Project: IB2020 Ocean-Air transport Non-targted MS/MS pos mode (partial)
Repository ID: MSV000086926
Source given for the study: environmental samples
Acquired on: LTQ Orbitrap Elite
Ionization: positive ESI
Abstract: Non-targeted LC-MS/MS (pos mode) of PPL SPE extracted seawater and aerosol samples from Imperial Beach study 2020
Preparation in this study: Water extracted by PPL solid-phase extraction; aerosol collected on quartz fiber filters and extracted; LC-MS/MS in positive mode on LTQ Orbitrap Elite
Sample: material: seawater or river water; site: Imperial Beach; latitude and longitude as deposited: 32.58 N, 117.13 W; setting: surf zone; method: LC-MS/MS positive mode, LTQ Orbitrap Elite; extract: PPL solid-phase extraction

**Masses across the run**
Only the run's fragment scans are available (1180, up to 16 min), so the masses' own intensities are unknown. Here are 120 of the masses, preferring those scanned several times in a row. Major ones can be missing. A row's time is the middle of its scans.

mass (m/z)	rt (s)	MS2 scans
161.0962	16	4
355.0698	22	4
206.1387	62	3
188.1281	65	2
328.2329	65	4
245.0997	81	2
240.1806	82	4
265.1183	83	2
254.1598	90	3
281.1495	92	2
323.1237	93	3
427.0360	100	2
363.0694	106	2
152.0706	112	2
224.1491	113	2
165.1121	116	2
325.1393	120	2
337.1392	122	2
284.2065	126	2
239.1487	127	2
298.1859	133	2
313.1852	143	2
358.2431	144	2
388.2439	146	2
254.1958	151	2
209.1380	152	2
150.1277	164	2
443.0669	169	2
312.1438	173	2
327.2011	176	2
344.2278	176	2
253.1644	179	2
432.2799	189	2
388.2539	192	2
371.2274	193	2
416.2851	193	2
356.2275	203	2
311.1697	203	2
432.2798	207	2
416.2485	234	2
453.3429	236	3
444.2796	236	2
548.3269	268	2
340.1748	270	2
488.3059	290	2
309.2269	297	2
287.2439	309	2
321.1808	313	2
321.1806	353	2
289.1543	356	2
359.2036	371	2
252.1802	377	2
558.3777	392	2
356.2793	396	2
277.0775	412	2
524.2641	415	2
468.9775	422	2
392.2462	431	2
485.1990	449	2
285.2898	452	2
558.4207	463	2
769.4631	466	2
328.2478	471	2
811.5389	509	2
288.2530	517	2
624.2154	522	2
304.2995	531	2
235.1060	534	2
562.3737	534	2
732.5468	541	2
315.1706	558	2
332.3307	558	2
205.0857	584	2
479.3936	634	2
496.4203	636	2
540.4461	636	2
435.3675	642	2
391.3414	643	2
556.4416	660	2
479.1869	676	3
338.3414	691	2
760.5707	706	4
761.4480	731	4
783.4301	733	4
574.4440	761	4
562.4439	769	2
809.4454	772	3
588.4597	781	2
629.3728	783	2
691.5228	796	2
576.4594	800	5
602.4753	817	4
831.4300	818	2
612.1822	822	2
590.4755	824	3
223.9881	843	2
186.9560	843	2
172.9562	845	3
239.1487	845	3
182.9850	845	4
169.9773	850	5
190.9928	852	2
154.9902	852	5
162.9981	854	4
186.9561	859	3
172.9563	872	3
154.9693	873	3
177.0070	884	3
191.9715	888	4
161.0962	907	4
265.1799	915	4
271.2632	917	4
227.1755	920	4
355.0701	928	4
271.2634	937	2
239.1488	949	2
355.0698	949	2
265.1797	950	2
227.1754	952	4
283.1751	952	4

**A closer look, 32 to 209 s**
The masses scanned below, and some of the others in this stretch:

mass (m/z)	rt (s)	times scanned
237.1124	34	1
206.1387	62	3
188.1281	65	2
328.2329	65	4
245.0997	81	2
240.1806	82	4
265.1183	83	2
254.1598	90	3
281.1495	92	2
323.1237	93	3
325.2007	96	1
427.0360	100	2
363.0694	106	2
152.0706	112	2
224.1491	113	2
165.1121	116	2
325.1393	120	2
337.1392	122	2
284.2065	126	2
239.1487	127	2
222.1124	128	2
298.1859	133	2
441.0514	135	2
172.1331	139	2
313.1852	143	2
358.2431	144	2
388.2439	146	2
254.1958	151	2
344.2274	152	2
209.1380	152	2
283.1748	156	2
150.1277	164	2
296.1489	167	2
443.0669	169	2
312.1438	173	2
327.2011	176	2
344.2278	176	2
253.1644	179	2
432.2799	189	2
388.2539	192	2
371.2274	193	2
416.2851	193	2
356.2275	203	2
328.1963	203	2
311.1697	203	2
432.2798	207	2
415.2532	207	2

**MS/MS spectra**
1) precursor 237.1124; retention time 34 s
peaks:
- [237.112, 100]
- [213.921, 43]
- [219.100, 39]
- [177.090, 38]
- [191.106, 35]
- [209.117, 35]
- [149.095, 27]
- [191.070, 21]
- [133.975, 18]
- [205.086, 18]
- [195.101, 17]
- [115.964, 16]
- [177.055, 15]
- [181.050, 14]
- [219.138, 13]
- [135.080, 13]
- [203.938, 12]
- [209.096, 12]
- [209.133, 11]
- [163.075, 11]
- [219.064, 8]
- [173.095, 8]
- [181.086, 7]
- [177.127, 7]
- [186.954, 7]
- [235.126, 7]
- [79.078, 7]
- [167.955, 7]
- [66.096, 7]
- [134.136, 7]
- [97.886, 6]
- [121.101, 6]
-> Ion formula C13H17O4+; adduct and structure open. Confidence 1.00.
Possible structures for C13H16O4 [M+H]+ (probability):
  CC1(C)CC(=O)C2=C(C1)OC1OC(=O)CC21C (0.12)
  CC1(C)CC(=O)C2=C(C1)OC1(C)OC(=O)CC21 (0.03)
  something else (0.85)
Peak formulas, by exact mass:
  121.101: C9H13+
  135.080: C9H11O+
  149.095: C10H13O+
  163.075: C10H11O2+
  173.095: C12H13O+
  177.055: C10H9O3+
  177.090: C11H13O2+
  181.086: C10H13O3+
  191.070: C11H11O3+
  191.106: C12H15O2+
  195.101: C11H15O3+
  205.086: C12H13O3+
  209.117: C12H17O3+
  237.112: C13H17O4+ (precursor)

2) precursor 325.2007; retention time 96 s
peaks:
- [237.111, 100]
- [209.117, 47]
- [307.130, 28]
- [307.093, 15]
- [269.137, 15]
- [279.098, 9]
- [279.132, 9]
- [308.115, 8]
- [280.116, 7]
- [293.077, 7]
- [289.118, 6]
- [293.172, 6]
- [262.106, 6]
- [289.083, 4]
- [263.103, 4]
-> Ion formula probably C18H29O5+. This spectrum alone may not be enough to confirm it. Confidence 0.61.
Peak formulas, by exact mass:
  209.117: C12H17O3+
  237.111: C13H17O4+
  269.137: C14H21O5+

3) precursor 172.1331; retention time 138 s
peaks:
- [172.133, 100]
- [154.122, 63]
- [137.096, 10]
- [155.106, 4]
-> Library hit: gabapentin; C9H17NO2; [M+H]+; NCC1(CC(=O)O)CCCCC1.
Peak formulas, by exact mass:
  137.096: C9H13O+
  154.122: C9H16NO+
  155.106: C9H15O2+
  172.133: C9H18NO2+ (precursor)

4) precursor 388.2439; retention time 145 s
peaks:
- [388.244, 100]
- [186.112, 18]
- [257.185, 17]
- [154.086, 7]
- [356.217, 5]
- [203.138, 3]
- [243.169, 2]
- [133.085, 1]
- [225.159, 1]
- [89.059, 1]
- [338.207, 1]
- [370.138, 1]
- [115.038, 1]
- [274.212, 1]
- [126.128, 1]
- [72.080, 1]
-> Ion formula C18H34N3O6+; adduct and structure open. Confidence 0.99.
Peak formulas, by exact mass:
  72.080: C4H10N+
  89.059: C4H9O2+
  115.038: C5H7O3+
  126.128: C8H16N+
  133.085: C6H13O3+
  154.086: C8H12NO2+
  186.112: C9H16NO3+
  203.138: C9H19N2O3+
  225.159: C12H21N2O2+
  243.169: C12H23N2O3+
  257.185: C13H25N2O3+
  274.212: C13H28N3O3+
  338.207: C17H28N3O4+
  356.217: C17H30N3O5+
  388.244: C18H34N3O6+ (precursor)

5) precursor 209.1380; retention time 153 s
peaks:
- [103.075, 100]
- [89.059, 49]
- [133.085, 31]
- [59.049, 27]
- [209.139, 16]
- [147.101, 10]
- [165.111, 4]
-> Ion formula C9H21O5+; adduct and structure open. Confidence 1.00.
Peak formulas, by exact mass:
  59.049: C3H7O+
  89.059: C4H9O2+
  103.075: C5H11O2+
  133.085: C6H13O3+
  147.101: C7H15O3+
  165.111: C7H17O4+
  209.139: C9H21O5+ (precursor)

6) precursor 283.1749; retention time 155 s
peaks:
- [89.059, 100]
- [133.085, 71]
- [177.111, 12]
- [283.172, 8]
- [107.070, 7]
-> C12H26O7, seen as [M+H]+. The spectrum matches Hexaethylene glycol, OCCOCCOCCOCCOCCOCCO (MSI level 2). Isomers are not excluded.
Peak formulas, by exact mass:
  89.059: C4H9O2+ (*CCOCCO)
  133.085: C6H13O3+ (*CCOCCOCCO)
  177.111: C8H17O4+ (*CCOCCOCCOCCO)
  283.172: C12H27O7+ (precursor)

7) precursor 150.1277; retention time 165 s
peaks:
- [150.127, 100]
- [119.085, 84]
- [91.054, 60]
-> Ion formula C10H16N+; adduct and structure open. Confidence 1.00.
Peak formulas, by exact mass:
  91.054: C7H7+
  119.085: C9H11+
  150.127: C10H16N+ (precursor)

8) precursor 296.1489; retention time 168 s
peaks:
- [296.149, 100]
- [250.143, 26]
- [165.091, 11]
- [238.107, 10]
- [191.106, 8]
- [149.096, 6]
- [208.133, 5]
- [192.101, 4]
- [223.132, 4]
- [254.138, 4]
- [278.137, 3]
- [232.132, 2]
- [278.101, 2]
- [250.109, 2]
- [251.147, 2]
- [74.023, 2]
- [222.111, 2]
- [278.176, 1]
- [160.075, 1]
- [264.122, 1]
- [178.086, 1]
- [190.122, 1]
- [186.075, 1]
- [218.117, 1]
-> Ion C15H22NO5+, likely [M+H]+ of C15H21NO5; structure open. Confidence 0.87.
Peak formulas, by exact mass:
  74.023: C2H4NO2+
  149.096: C10H13O+
  160.075: C10H10NO+
  165.091: C10H13O2+
  178.086: C10H12NO2+
  186.075: C8H12NO4+
  190.122: C12H16NO+
  191.106: C12H15O2+
  192.101: C11H14NO2+
  208.133: C12H18NO2+
  218.117: C13H16NO2+
  222.111: C12H16NO3+
  223.132: C13H19O3+
  232.132: C14H18NO2+
  238.107: C12H16NO4+
  250.143: C14H20NO3+
  254.138: C13H20NO4+
  264.122: C14H18NO4+
  278.137: C15H20NO4+
  296.149: C15H22NO5+ (precursor)

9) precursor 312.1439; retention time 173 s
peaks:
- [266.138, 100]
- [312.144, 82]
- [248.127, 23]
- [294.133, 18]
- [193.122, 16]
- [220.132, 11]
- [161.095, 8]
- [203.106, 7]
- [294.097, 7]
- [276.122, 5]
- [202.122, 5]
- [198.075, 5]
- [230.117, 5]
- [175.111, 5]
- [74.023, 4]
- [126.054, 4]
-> Neutral formula C15H21NO6 ([M+H]+); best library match 3-Pyrrolidineacetic acid, 2-carboxy-4-[(1Z,3E,5R)-5-carboxy-1-methyl-1,3-hexadien-1-yl]-, (2S,3S,4S)-, SMILES CC(=CC=CC(C)C(=O)O)C1CNC(C(=O)O)C1CC(=O)O.
Peak formulas, by exact mass:
  74.023: C2H4NO2+
  126.054: C6H8NO2+
  161.095: C11H13O+
  175.111: C12H15O+
  193.122: C12H17O2+
  198.075: C9H12NO4+
  202.122: C13H16NO+
  203.106: C13H15O2+
  220.132: C13H18NO2+
  230.117: C14H16NO2+
  248.127: C14H18NO3+
  266.138: C14H20NO4+
  294.133: C15H20NO5+
  312.144: C15H22NO6+ (precursor)

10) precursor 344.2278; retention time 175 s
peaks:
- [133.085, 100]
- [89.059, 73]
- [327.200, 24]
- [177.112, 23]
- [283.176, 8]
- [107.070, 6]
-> [M+NH4]+ of C14H30O8: heptaethylene glycol, OCCOCCOCCOCCOCCOCCOCCO. Confidence 0.95.
Possible structures for C14H30O8 [M+NH4]+ (probability):
  heptaethylene glycol, OCCOCCOCCOCCOCCOCCOCCO (0.95)
  something else (0.05)
Peak formulas, by exact mass:
  89.059: C4H9O2+ (*CCOCCO)
  107.070: C4H11O3+ (*OCCOCCO)
  133.085: C6H13O3+ (*CCOCCOCCO)
  177.112: C8H17O4+ (*CCOCCOCCOCCO)
  327.200: C14H31O8+

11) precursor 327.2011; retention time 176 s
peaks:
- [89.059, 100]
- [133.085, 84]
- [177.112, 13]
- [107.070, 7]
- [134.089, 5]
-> Appears at about the same time as scan 10, and together they fit one molecule, C14H30O8, as [M+NH4]+ there and [M+H]+ here. The ion is then C14H31O8+.
Peak formulas, by exact mass:
  89.059: C4H9O2+
  107.070: C4H11O3+
  133.085: C6H13O3+
  177.112: C8H17O4+

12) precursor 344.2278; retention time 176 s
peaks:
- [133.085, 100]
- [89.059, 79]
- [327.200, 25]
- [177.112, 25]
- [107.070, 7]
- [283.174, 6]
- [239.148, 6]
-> [M+NH4]+ of C14H30O8: heptaethylene glycol, OCCOCCOCCOCCOCCOCCOCCO. Confidence 0.96.
Possible structures for C14H30O8 [M+NH4]+ (probability):
  heptaethylene glycol, OCCOCCOCCOCCOCCOCCOCCO (0.96)
  something else (0.04)
Peak formulas, by exact mass:
  89.059: C4H9O2+ (*CCOCCO)
  107.070: C4H11O3+ (*OCCOCCO)
  133.085: C6H13O3+ (*CCOCCOCCO)
  177.112: C8H17O4+ (*CCOCCOCCOCCO)
  239.148: C10H23O6+ (*OCCOCCOCCOCCOCCO)
  283.174: C12H27O7+ (*OCCOCCOCCOCCOCCOCCO)
  327.200: C14H31O8+

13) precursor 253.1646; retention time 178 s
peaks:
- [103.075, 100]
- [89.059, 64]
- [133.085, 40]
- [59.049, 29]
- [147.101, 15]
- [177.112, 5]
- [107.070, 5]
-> [M+H]+, C11H24O6, COCCOCCOCCOCCOCCO, 2,5,8,11,14-Pentaoxahexadecan-16-ol [level 2].
Peak formulas, by exact mass:
  59.049: C3H7O+
  89.059: C4H9O2+
  103.075: C5H11O2+ (*CCOCCOC)
  133.085: C6H13O3+
  147.101: C7H15O3+ (*CCOCCOCCOC)
  177.112: C8H17O4+

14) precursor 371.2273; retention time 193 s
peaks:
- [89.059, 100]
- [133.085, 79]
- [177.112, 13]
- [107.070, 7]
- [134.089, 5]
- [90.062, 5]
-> Octaethylene glycol, OCCOCCOCCOCCOCCOCCOCCOCCO or a close isomer (C16H34O9, [M+H]+). Confidence 0.93.
Possible structures for C16H34O9 [M+H]+ (probability):
  Octaethylene glycol, OCCOCCOCCOCCOCCOCCOCCOCCO (0.46)
  something else (0.54)
Peak formulas, by exact mass:
  89.059: C4H9O2+
  107.070: C4H11O3+
  133.085: C6H13O3+
  177.112: C8H17O4+

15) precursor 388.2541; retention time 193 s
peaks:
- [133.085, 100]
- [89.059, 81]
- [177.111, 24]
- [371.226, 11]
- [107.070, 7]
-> Elutes with scan 14, and together they fit one molecule, C16H34O9, as [M+H]+ there and [M+NH4]+ here. [M+NH4]+ of C16H34O9: Octaethylene glycol, OCCOCCOCCOCCOCCOCCOCCOCCO. Confidence 0.90.
Possible structures for C16H34O9 [M+NH4]+ (probability):
  Octaethylene glycol, OCCOCCOCCOCCOCCOCCOCCOCCO (0.90)
  something else (0.10)
Peak formulas, by exact mass:
  89.059: C4H9O2+ (*CCOCCO)
  107.070: C4H11O3+ (*OCCOCCO)
  133.085: C6H13O3+ (*CCOCCOCCO)
  177.111: C8H17O4+ (*CCOCCOCCOCCO)
  371.226: C16H35O9+

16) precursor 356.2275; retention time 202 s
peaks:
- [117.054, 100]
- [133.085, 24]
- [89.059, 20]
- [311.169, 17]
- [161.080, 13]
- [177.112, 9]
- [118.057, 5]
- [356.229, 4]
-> Ion C15H34NO8+, likely [M+NH4]+ of C15H30O8; structure open. Confidence 0.96.
Peak formulas, by exact mass:
  89.059: C4H9O2+
  117.054: C5H9O3+
  133.085: C6H13O3+
  161.080: C7H13O4+
  177.112: C8H17O4+
  311.169: C13H27O8+
  356.229: C15H34NO8+ (precursor)

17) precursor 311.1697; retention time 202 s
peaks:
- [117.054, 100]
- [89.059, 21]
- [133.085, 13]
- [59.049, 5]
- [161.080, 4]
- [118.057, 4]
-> Ion formula C13H27O8+; adduct and structure open. Confidence 1.00.
Peak formulas, by exact mass:
  59.049: C3H7O+
  89.059: C4H9O2+
  117.054: C5H9O3+
  133.085: C6H13O3+
  161.080: C7H13O4+

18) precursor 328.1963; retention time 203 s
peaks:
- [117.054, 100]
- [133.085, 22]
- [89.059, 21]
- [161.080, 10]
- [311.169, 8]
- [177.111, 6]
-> [M+NH4]+ of C13H26O8, probably COC(=O)COCCOCCOCCOCCOCCO. Confidence 0.73.
Possible structures for C13H26O8 [M+NH4]+ (probability):
  COC(=O)COCCOCCOCCOCCOCCO (0.73)
  something else (0.27)
Peak formulas, by exact mass:
  89.059: C4H9O2+ (*CCOCCO)
  117.054: C5H9O3+
  133.085: C6H13O3+ (*CCOCCOCCO)
  161.080: C7H13O4+
  177.111: C8H17O4+ (*CCOCCOCCOCCO)
  311.169: C13H27O8+

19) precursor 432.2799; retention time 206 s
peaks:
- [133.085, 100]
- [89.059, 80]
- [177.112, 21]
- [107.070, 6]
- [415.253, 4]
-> [M+NH4]+ of C18H38O10, probably Nonaethylene glycol, OCCOCCOCCOCCOCCOCCOCCOCCOCCO. Confidence 0.88.
Possible structures for C18H38O10 [M+NH4]+ (probability):
  Nonaethylene glycol, OCCOCCOCCOCCOCCOCCOCCOCCOCCO (0.88)
  something else (0.12)
Peak formulas, by exact mass:
  89.059: C4H9O2+ (*CCOCCO)
  107.070: C4H11O3+ (*OCCOCCO)
  133.085: C6H13O3+ (*CCOCCOCCO)
  177.112: C8H17O4+ (*CCOCCOCCOCCO)

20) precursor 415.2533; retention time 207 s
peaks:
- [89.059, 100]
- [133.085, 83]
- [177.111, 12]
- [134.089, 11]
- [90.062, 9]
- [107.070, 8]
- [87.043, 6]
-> Appears at about the same time as scan 19, and together they fit one molecule, C18H38O10, as [M+NH4]+ there and [M+H]+ here. [M+H]+ of C18H38O10. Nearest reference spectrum Nonaethylene glycol, OCCOCCOCCOCCOCCOCCOCCOCCOCCO; the fit is partial, so an isomer is as likely.
Peak formulas, by exact mass:
  87.043: C4H7O2+
  89.059: C4H9O2+
  107.070: C4H11O3+
  133.085: C6H13O3+
  177.111: C8H17O4+

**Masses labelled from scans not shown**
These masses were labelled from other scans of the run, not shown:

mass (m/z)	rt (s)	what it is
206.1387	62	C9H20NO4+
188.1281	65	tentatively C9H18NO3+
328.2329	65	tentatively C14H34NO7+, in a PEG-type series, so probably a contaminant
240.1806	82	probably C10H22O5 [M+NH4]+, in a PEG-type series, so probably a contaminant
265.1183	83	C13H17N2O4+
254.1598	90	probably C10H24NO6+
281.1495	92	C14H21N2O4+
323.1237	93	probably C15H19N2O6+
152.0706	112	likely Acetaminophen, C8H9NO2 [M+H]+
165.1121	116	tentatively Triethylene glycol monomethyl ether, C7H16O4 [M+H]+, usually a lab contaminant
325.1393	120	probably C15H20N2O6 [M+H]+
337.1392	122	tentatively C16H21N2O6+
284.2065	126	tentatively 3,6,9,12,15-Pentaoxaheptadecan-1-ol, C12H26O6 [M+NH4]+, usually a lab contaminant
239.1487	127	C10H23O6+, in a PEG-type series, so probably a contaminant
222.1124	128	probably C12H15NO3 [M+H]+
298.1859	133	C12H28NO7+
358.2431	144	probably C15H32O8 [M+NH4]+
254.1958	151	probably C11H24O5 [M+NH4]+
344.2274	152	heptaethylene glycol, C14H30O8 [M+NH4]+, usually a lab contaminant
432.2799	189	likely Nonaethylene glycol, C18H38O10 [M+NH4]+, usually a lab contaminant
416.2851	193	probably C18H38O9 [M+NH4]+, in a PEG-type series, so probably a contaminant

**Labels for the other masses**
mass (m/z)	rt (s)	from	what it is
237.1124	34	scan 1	C13H17O4+
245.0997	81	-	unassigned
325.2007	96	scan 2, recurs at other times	tentatively C18H29O5+ (perhaps background, or a peak's tail)
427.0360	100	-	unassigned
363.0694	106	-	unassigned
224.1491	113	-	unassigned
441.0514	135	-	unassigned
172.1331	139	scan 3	putatively gabapentin, C9H17NO2 [M+H]+
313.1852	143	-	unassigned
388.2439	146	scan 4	C18H34N3O6+
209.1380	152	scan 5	C9H21O5+
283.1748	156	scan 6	putatively Hexaethylene glycol, C12H26O7 [M+H]+, usually a lab contaminant
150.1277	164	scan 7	C10H16N+
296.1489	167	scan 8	probably C15H21NO5 [M+H]+
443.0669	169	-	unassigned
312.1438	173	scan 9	putatively 3-Pyrrolidineacetic acid, 2-carboxy-4-[(1Z,3E,5R)-5-carboxy-1-methyl-1,3-hexadien-1-yl]-, (2S,3S,4S)-, C15H21NO6 [M+H]+
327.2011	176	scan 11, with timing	probably [M+H]+ of the molecule that gives 344.2278 (heptaethylene glycol), usually a lab contaminant
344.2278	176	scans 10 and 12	heptaethylene glycol, C14H30O8 [M+NH4]+, usually a lab contaminant
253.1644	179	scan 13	putatively 2,5,8,11,14-Pentaoxahexadecan-16-ol, C11H24O6 [M+H]+, usually a lab contaminant
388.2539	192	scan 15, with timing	probably [M+NH4]+ of the molecule that gives 371.2274 (Octaethylene glycol or an isomer), usually a lab contaminant
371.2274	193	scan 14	Octaethylene glycol or an isomer, C16H34O9 [M+H]+, usually a lab contaminant
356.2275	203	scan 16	probably C15H30O8 [M+NH4]+, in a PEG-type series, so probably a contaminant
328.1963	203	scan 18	likely COC(=O)COCCOCCOCCOCCOCCO, C13H26O8 [M+NH4]+, usually a lab contaminant
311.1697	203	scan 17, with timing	probably [M+H]+ of the molecule that gives 328.1963 (likely COC(=O)COCCOCCOCCOCCOCCO), usually a lab contaminant
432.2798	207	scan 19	likely Nonaethylene glycol, C18H38O10 [M+NH4]+, usually a lab contaminant
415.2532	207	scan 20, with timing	probably [M+H]+ of the molecule that gives 432.2798 (likely Nonaethylene glycol), usually a lab contaminant

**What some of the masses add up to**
- At 176 s, 2 masses probably come from one molecule, heptaethylene glycol (C14H30O8), usually a lab contaminant: 344.2278 [M+NH4]+ and 327.2011 [M+H]+.
- At 193 s, 2 masses probably come from one molecule, Octaethylene glycol or an isomer (C16H34O9), usually a lab contaminant: 371.2274 [M+H]+ and 388.2539 [M+NH4]+.
- At 203 s, 2 masses probably come from one molecule, likely COC(=O)COCCOCCOCCOCCOCCO (C13H26O8), usually a lab contaminant: 328.1963 [M+NH4]+ and 311.1697 [M+H]+.
- At 207 s, 2 masses probably come from one molecule, likely Nonaethylene glycol (C18H38O10), usually a lab contaminant: 432.2798 [M+NH4]+ and 415.2532 [M+H]+.